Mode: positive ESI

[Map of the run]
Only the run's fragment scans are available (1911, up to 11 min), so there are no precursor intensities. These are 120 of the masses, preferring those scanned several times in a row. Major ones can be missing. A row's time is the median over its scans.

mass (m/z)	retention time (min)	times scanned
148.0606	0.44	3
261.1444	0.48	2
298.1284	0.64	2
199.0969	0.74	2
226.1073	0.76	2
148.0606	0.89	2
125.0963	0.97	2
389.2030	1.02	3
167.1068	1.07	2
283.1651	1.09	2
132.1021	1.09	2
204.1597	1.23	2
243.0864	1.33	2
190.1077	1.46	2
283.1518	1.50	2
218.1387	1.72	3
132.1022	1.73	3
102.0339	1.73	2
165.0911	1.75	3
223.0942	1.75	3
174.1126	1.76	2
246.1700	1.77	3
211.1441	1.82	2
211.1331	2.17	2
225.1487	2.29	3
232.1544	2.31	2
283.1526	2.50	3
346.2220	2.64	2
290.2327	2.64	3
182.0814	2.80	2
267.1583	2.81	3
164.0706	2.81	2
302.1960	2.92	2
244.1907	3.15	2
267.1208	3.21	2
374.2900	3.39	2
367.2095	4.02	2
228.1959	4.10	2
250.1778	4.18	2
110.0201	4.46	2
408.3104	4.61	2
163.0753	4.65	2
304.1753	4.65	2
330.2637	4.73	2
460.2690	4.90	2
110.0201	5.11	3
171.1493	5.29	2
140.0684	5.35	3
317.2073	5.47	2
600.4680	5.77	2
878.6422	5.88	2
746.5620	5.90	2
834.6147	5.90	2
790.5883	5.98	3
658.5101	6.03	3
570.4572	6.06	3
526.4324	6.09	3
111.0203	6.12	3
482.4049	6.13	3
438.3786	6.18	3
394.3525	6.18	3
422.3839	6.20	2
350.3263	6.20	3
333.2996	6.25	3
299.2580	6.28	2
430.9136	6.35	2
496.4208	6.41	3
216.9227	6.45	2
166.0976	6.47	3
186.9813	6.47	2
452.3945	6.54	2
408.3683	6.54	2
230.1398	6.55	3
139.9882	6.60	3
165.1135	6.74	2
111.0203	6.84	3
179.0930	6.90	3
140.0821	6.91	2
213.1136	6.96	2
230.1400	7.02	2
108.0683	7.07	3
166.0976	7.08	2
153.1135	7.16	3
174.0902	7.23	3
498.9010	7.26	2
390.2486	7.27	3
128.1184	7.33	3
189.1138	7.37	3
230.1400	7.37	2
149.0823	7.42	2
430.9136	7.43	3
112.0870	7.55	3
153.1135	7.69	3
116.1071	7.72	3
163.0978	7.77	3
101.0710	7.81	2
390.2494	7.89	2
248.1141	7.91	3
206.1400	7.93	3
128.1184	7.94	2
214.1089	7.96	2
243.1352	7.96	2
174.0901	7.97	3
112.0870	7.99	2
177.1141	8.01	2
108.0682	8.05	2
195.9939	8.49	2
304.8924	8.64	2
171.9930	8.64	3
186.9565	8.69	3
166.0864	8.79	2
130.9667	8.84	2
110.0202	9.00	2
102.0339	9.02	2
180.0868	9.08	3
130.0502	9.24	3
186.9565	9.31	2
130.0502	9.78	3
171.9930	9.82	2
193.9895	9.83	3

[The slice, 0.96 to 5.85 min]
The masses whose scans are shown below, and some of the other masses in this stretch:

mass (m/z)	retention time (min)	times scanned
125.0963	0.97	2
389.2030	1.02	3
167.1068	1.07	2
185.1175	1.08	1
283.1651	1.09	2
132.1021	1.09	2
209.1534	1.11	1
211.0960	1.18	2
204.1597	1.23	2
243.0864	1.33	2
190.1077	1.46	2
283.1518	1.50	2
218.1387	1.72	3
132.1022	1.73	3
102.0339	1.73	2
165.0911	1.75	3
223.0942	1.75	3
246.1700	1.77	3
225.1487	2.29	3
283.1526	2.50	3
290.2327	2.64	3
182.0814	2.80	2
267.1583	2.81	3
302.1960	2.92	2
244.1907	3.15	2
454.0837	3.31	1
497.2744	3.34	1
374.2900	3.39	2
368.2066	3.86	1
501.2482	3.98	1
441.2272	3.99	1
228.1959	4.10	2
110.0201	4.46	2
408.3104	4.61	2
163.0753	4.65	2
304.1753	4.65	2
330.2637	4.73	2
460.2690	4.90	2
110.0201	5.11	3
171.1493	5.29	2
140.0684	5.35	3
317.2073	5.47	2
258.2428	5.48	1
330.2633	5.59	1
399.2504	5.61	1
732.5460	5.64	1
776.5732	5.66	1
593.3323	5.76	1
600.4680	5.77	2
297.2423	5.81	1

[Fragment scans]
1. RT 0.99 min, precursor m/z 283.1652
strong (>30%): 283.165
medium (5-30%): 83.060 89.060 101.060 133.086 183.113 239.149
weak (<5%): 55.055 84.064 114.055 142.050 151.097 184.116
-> Best ion formula, uncertain: C14H23N2O4+. Another ion of the same compound would help confirm this. (p = 0.64).
Fragment ions:
- 55.055 = C4H7+
- 83.060 = C4H7N2+
- 101.060 = C5H9O2+
- 142.050 = C6H8NO3+
- 183.113 = C9H15N2O2+
- 283.165 = C14H23N2O4+ (precursor)

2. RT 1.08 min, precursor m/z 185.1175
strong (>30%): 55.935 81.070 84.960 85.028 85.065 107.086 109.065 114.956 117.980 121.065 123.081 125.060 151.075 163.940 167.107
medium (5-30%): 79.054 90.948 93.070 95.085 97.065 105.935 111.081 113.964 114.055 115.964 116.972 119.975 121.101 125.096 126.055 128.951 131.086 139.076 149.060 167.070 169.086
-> Precursor loses H2O to 167.107, C2H6O to 139.076, C2H4O2 to 125.096, CH2O2 + H2O to 121.101. Small ions: 169.086 C9H13O3+, 139.076 C8H11O2+, 126.055 C6H8NO2+, 125.096 C8H13O+, 125.060 C7H9O2+, 123.081 C8H11O+, 121.101 C9H13+, 114.055 C5H8NO2+, 111.081 C7H11O+, 109.065 C7H9O+, 107.086 C8H11+, 97.065 C6H9O+, 95.085 C7H11+, 93.070 C7H9+, 85.065 C5H9O+, 85.028 C4H5O2+, 81.070 C6H9+, 79.054 C6H7+.

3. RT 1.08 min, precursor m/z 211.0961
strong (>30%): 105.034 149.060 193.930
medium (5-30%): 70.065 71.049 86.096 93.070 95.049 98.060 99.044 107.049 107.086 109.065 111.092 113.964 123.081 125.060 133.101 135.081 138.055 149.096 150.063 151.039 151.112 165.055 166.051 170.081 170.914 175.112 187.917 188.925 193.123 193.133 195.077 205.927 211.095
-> Small ions: 170.081 C8H12NO3+, 151.112 C10H15O+, 149.096 C10H13O+, 138.055 C7H8NO2+, 135.081 C9H11O+, 133.101 C10H13+, 125.060 C7H9O2+, 123.081 C8H11O+, 109.065 C7H9O+, 107.086 C8H11+, 107.049 C7H7O+, 99.044 C5H7O2+, 95.049 C6H7O+, 93.070 C7H9+, 71.049 C4H7O+, 70.065 C4H8N+.

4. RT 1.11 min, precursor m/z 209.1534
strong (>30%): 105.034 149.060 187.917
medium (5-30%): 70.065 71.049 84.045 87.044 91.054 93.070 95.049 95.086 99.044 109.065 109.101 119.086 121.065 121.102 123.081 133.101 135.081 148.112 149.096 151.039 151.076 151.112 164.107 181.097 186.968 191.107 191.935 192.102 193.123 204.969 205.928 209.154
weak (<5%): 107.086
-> Small ions: 164.107 C10H14NO+, 151.112 C10H15O+, 149.096 C10H13O+, 148.112 C10H14N+, 135.081 C9H11O+, 133.101 C10H13+, 123.081 C8H11O+, 121.102 C9H13+, 121.065 C8H9O+, 119.086 C9H11+, 109.101 C8H13+, 109.065 C7H9O+, 99.044 C5H7O2+, 95.086 C7H11+, 95.049 C6H7O+, 93.070 C7H9+, 91.054 C7H7+, 87.044 C4H7O2+, 71.049 C4H7O+.

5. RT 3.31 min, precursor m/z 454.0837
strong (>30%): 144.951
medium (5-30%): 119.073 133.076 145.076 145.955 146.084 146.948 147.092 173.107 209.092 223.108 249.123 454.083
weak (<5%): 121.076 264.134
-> Tentatively O=C(O)COCCNc1ccc(N2CC(CNC(=O)c3ccc(Cl)s3)OC2=O)cc1 or a related isomer (C19H20ClN3O6S, [M+H]+). (p = 0.52). Likely class: Benzene and substituted derivatives.
Ranked candidates for C19H20ClN3O6S [M+H]+:
- O=C(O)COCCNc1ccc(N2CC(CNC(=O)c3ccc(Cl)s3)OC2=O)cc1, p=0.38
- O=C(NCC1CN(c2ccc(N(CCO)C(=O)CO)cc2)C(=O)O1)c1ccc(Cl)s1, p=0.18
- other, p=0.44
Fragment ions:
- 133.076 = C8H9N2+
- 144.951 = C5H2ClOS+
- 145.076 = C9H9N2+
- 146.084 = C9H10N2+•
- 146.948 = C4ClO4+
- 147.092 = C9H11N2+
- 173.107 = C11H13N2+
- 209.092 = C10H13N2O3+
- 223.108 = C11H15N2O3+
- 249.123 = C13H17N2O3+
- 454.083 = C19H21ClN3O6S+ (precursor)

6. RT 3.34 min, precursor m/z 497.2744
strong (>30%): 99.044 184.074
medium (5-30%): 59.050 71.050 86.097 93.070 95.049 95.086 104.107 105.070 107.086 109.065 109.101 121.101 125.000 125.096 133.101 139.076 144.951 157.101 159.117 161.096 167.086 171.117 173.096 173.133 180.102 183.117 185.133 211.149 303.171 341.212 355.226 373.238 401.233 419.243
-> Small ions: 173.133 C13H17+, 171.117 C13H15+, 159.117 C12H15+, 157.101 C12H13+, 139.076 C8H11O2+, 133.101 C10H13+, 125.096 C8H13O+, 121.101 C9H13+, 109.101 C8H13+, 109.065 C7H9O+, 107.086 C8H11+, 105.070 C8H9+, 104.107 C5H14NO+, 99.044 C5H7O2+, 95.086 C7H11+, 95.049 C6H7O+, 93.070 C7H9+, 86.097 C5H12N+, 71.050 C4H7O+, 59.050 C3H7O+. Possible markers: 104.107 (choline).

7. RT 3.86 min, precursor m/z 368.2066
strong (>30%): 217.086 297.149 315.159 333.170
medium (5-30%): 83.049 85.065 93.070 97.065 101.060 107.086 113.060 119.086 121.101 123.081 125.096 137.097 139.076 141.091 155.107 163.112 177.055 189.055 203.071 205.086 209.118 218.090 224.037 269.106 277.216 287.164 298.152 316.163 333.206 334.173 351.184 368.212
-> Ion C19H30NO6+, likely [M+NH4]+ of C19H26O6; structure open. (p = 0.86).
Fragment ions:
- 83.049 = C5H7O+
- 85.065 = C5H9O+
- 93.070 = C7H9+
- 97.065 = C6H9O+
- 101.060 = C5H9O2+
- 107.086 = C8H11+
- 113.060 = C6H9O2+
- 119.086 = C9H11+
- 121.101 = C9H13+
- 123.081 = C8H11O+
- 125.096 = C8H13O+
- 137.097 = C9H13O+
- 139.076 = C8H11O2+
- 141.091 = C8H13O2+
- 155.107 = C9H15O2+
- 163.112 = C11H15O+
- 177.055 = C10H9O3+
- 189.055 = C11H9O3+
- 205.086 = C12H13O3+
- 209.118 = C12H17O3+
- 277.216 = C18H29O2+ loss of CHNO4
- 287.164 = C18H23O3+
- 297.149 = C19H21O3+
- 315.159 = C19H23O4+ loss of 2 H2O + NH3
- 333.170 = C19H25O5+ loss of H2O + NH3

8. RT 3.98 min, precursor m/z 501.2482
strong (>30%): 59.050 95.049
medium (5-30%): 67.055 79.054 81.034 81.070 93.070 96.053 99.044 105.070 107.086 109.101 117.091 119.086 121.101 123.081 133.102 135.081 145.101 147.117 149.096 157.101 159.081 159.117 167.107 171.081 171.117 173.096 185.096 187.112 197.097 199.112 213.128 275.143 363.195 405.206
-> Ion C28H37O8+, likely [M+H]+ of C28H36O8; structure open. (p = 0.90).
Fragment ions:
- 59.050 = C3H7O+
- 67.055 = C5H7+
- 79.054 = C6H7+
- 81.034 = C5H5O+
- 81.070 = C6H9+
- 93.070 = C7H9+
- 95.049 = C6H7O+
- 99.044 = C5H7O2+
- 105.070 = C8H9+
- 107.086 = C8H11+
- 109.101 = C8H13+
- 117.091 = C6H13O2+
- 119.086 = C9H11+
- 121.101 = C9H13+
- 123.081 = C8H11O+
- 133.102 = C10H13+
- 135.081 = C9H11O+
- 145.101 = C11H13+
- 147.117 = C11H15+
- 149.096 = C10H13O+
- 157.101 = C12H13+
- 159.081 = C11H11O+
- 159.117 = C12H15+
- 167.107 = C10H15O2+
- 171.081 = C12H11O+
- 171.117 = C13H15+
- 173.096 = C12H13O+
- 185.096 = C13H13O+
- 187.112 = C13H15O+
- 197.097 = C14H13O+
- 199.112 = C14H15O+
- 213.128 = C15H17O+
- 275.143 = C20H19O+
- 363.195 = C24H27O3+
- 405.206 = C26H29O4+

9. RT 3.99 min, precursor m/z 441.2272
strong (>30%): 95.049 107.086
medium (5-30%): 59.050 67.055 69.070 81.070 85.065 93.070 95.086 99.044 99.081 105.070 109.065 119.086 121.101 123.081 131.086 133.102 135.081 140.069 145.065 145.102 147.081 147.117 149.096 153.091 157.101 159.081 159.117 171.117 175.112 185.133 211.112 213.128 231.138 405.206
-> Ion C26H33O6+, likely [M+H]+ of C26H32O6; structure open. (p = 0.78).
Fragment ions:
- 59.050 = C3H7O+
- 67.055 = C5H7+
- 69.070 = C5H9+
- 81.070 = C6H9+
- 85.065 = C5H9O+
- 93.070 = C7H9+
- 95.049 = C6H7O+
- 95.086 = C7H11+
- 99.044 = C5H7O2+
- 99.081 = C6H11O+
- 105.070 = C8H9+
- 107.086 = C8H11+
- 109.065 = C7H9O+
- 119.086 = C9H11+
- 121.101 = C9H13+
- 123.081 = C8H11O+
- 131.086 = C10H11+
- 133.102 = C10H13+
- 135.081 = C9H11O+
- 145.065 = C10H9O+
- 145.102 = C11H13+
- 147.081 = C10H11O+
- 147.117 = C11H15+
- 149.096 = C10H13O+
- 153.091 = C9H13O2+
- 157.101 = C12H13+
- 159.081 = C11H11O+
- 159.117 = C12H15+
- 171.117 = C13H15+
- 175.112 = C12H15O+
- 185.133 = C14H17+
- 211.112 = C15H15O+
- 213.128 = C15H17O+
- 231.138 = C15H19O2+
- 405.206 = C26H29O4+ loss of 2 H2O

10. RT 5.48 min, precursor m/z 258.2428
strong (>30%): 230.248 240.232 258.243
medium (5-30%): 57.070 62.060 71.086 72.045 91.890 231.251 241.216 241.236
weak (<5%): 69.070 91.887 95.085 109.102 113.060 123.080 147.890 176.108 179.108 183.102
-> Ion C15H32NO2+, likely [M+H]+ of C15H31NO2; structure open. (p = 0.89).
Ranked candidates for C15H31NO2 [M+H]+:
- CCCCCCCCCCCCN(C=O)CCO (in silico), p=0.20
- other, p=0.80
Fragment ions:
- 57.070 = C4H9+
- 62.060 = C2H8NO+
- 69.070 = C5H9+
- 71.086 = C5H11+
- 72.045 = C3H6NO+
- 95.085 = C7H11+
- 109.102 = C8H13+
- 123.080 = C8H11O+
- 230.248 = C14H32NO+ loss of CO
- 240.232 = C15H30NO+ loss of H2O
- 241.216 = C15H29O2+ loss of NH3
- 258.243 = C15H32NO2+ (precursor)

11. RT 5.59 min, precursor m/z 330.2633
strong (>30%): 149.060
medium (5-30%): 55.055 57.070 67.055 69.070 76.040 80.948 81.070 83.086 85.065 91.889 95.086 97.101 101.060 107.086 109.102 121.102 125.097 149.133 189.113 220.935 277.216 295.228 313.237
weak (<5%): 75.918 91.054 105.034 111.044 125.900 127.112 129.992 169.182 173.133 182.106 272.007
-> Composition C18H36NO4+; not identified further. (p = 0.99).
Fragment ions:
- 55.055 = C4H7+
- 57.070 = C4H9+
- 67.055 = C5H7+
- 69.070 = C5H9+
- 81.070 = C6H9+
- 83.086 = C6H11+
- 85.065 = C5H9O+
- 91.054 = C7H7+
- 95.086 = C7H11+
- 97.101 = C7H13+
- 101.060 = C5H9O2+
- 105.034 = C7H5O+
- 107.086 = C8H11+
- 109.102 = C8H13+
- 111.044 = C6H7O2+
- 121.102 = C9H13+
- 125.097 = C8H13O+
- 127.112 = C8H15O+
- 149.060 = C9H9O2+
- 149.133 = C11H17+
- 173.133 = C13H17+
- 189.113 = C9H17O4+
- 277.216 = C18H29O2+ loss of 2 H2O + NH3
- 295.228 = C18H31O3+ loss of H2O + NH3
- 313.237 = C18H33O4+ loss of NH3

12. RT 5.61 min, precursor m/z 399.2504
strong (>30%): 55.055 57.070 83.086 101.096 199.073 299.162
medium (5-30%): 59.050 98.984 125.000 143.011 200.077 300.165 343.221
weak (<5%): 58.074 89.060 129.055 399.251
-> Best structure, with high confidence: Tri(butoxyethyl)phosphate, CCCCOCCOP(=O)(OCCOCCCC)OCCOCCCC (C18H39O7P, [M+H]+). (p = 0.96). Likely class: Organic phosphoric acids and derivatives.
Ranked candidates for C18H39O7P [M+H]+:
- Tri(butoxyethyl)phosphate, CCCCOCCOP(=O)(OCCOCCCC)OCCOCCCC, p=0.96
- other, p=0.04
Fragment ions:
- 55.055 = C4H7+
- 57.070 = C4H9+ from *CCCC
- 59.050 = C3H7O+
- 83.086 = C6H11+
- 98.984 = H4O4P+
- 101.096 = C6H13O+ from *CCOCCCC
- 125.000 = C2H6O4P+
- 143.011 = C2H8O5P+
- 199.073 = C6H16O5P+
- 299.162 = C12H28O6P+ from *OP(=O)(OCCOCCCC)OCCOCCCC
- 399.251 = C18H40O7P+ (precursor)

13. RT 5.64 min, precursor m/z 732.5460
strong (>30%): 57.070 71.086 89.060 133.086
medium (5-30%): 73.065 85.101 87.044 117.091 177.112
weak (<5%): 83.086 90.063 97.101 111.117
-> Ion C36H78NO13+, likely [M+NH4]+ of C36H74O13; structure open. (p = 0.92). Likely class: Organooxygen compounds.
Ranked candidates for C36H74O13 [M+NH4]+:
- CCCCCCCCCCCCOCCOCCOCCOCCOCCOCCOCCOCCOCCOCCOCCOCCO, p=0.46
- other, p=0.54
Fragment ions:
- 57.070 = C4H9+
- 71.086 = C5H11+
- 73.065 = C4H9O+
- 85.101 = C6H13+
- 87.044 = C4H7O2+
- 89.060 = C4H9O2+
- 117.091 = C6H13O2+
- 133.086 = C6H13O3+
- 177.112 = C8H17O4+

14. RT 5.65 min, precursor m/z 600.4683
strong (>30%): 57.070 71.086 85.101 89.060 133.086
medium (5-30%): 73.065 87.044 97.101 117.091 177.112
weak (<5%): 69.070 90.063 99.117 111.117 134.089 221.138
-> Putatively Polidocanol (C30H62O10, [M+NH4]+): CCCCCCCCCCCCOCCOCCOCCOCCOCCOCCOCCOCCOCCO The spectrum does not place double bonds or branches. Class: Organic oxygen compounds / Organooxygen compounds.
Fragment ions:
- 57.070 = C4H9+
- 69.070 = C5H9+
- 71.086 = C5H11+
- 73.065 = C4H9O+
- 85.101 = C6H13+
- 87.044 = C4H7O2+
- 89.060 = C4H9O2+
- 97.101 = C7H13+
- 99.117 = C7H15+
- 111.117 = C8H15+
- 117.091 = C6H13O2+
- 133.086 = C6H13O3+
- 177.112 = C8H17O4+
- 221.138 = C10H21O5+

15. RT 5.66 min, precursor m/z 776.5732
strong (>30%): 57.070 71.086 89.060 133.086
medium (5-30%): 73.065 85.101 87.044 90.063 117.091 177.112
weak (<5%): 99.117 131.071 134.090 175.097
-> Ion C38H82NO14+, likely [M+NH4]+ of C38H78O14; structure open. (p = 0.93). Likely class: Organooxygen compounds.
Ranked candidates for C38H78O14 [M+NH4]+:
- CCCCCCCCCCCCOCCOCCOCCOCCOCCOCCOCCOCCOCCOCCOCCOCCOCCO, p=0.47
- other, p=0.53
Fragment ions:
- 57.070 = C4H9+
- 71.086 = C5H11+
- 73.065 = C4H9O+
- 85.101 = C6H13+
- 87.044 = C4H7O2+
- 89.060 = C4H9O2+
- 117.091 = C6H13O2+
- 133.086 = C6H13O3+
- 175.097 = C8H15O4+
- 177.112 = C8H17O4+

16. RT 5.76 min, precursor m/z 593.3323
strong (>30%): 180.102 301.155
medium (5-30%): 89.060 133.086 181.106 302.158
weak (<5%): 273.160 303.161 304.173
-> Composition C33H45N4O6+; not identified further. (p = 1.00). Likely class: Tetrapyrroles and derivatives.
Fragment ions:
- 180.102 = C10H14NO2+
- 273.160 = C16H21N2O2+
- 301.155 = C17H21N2O3+

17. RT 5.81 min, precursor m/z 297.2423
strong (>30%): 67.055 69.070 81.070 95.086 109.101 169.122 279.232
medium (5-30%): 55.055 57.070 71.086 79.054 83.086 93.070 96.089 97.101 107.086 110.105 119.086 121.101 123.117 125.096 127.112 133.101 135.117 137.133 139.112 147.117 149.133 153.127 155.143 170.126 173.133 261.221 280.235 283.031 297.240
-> Composition C18H33O3+; not identified further. (p = 1.00).
Fragment ions:
- 55.055 = C4H7+
- 57.070 = C4H9+
- 67.055 = C5H7+
- 69.070 = C5H9+
- 71.086 = C5H11+
- 79.054 = C6H7+
- 81.070 = C6H9+
- 83.086 = C6H11+
- 93.070 = C7H9+
- 95.086 = C7H11+
- 97.101 = C7H13+
- 107.086 = C8H11+
- 109.101 = C8H13+
- 119.086 = C9H11+
- 121.101 = C9H13+
- 123.117 = C9H15+
- 125.096 = C8H13O+
- 127.112 = C8H15O+
- 133.101 = C10H13+
- 135.117 = C10H15+
- 137.133 = C10H17+
- 139.112 = C9H15O+
- 147.117 = C11H15+
- 149.133 = C11H17+
- 153.127 = C10H17O+
- 155.143 = C10H19O+
- 169.122 = C10H17O2+
- 261.221 = C18H29O+ loss of 2 H2O
- 279.232 = C18H31O2+ loss of H2O
- 297.240 = C18H33O3+ (precursor)

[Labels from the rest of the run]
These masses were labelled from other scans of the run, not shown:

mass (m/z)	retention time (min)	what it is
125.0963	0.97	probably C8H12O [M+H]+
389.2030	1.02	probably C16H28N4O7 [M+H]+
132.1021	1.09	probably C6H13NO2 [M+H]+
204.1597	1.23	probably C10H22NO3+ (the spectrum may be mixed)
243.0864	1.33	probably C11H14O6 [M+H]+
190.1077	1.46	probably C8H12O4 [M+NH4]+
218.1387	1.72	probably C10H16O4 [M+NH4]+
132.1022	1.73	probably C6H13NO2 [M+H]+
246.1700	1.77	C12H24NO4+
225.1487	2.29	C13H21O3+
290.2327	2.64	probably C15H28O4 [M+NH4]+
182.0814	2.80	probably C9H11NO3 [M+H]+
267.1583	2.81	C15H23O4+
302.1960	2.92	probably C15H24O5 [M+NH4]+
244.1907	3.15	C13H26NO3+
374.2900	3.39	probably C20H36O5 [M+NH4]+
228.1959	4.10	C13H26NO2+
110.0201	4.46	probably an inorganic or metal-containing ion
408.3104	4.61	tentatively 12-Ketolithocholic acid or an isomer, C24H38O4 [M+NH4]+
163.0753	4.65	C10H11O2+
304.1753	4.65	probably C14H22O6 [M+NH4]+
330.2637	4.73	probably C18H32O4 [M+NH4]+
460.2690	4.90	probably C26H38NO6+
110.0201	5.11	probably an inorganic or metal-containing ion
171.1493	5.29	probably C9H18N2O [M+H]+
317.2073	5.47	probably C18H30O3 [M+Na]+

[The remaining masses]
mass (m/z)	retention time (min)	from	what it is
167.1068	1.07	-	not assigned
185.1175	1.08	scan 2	not assigned
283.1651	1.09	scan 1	tentatively C14H23N2O4+
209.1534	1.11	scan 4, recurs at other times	not assigned (perhaps background, or a peak's tail)
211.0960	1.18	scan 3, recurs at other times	not assigned (perhaps background, or a peak's tail)
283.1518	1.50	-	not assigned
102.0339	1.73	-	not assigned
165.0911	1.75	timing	probably [M+H-2H2O]+ of the molecule that gives 218.1387 (C10H16O4)
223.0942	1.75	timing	probably [M+Na]+ of the molecule that gives 218.1387 (C10H16O4)
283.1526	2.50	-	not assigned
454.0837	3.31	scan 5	tentatively O=C(O)COCCNc1ccc(N2CC(CNC(=O)c3ccc(Cl)s3)OC2=O)cc1 or an isomer, C19H20ClN3O6S [M+H]+
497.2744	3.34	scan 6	not assigned
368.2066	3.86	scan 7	probably C19H26O6 [M+NH4]+
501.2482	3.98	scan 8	probably C28H36O8 [M+H]+
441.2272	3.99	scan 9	probably C26H32O6 [M+H]+
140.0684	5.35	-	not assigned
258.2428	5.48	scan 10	probably C15H31NO2 [M+H]+
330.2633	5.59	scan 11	C18H36NO4+
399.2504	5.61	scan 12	Tri(butoxyethyl)phosphate, C18H39O7P [M+H]+, usually a lab contaminant
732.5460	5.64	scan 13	probably C36H74O13 [M+NH4]+, in a PEG-type series, so probably a contaminant
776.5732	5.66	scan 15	probably C38H78O14 [M+NH4]+, in a PEG-type series, so probably a contaminant
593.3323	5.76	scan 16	C33H45N4O6+
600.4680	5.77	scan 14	putatively Polidocanol or an isomer, C30H62O10 [M+NH4]+, usually a lab contaminant
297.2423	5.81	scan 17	C18H33O3+

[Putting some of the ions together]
- At 1.72 min, 3 masses probably come from one molecule, C10H16O4: 218.1387 [M+NH4]+, 223.0942 [M+Na]+ and 165.0911 [M+H-2H2O]+.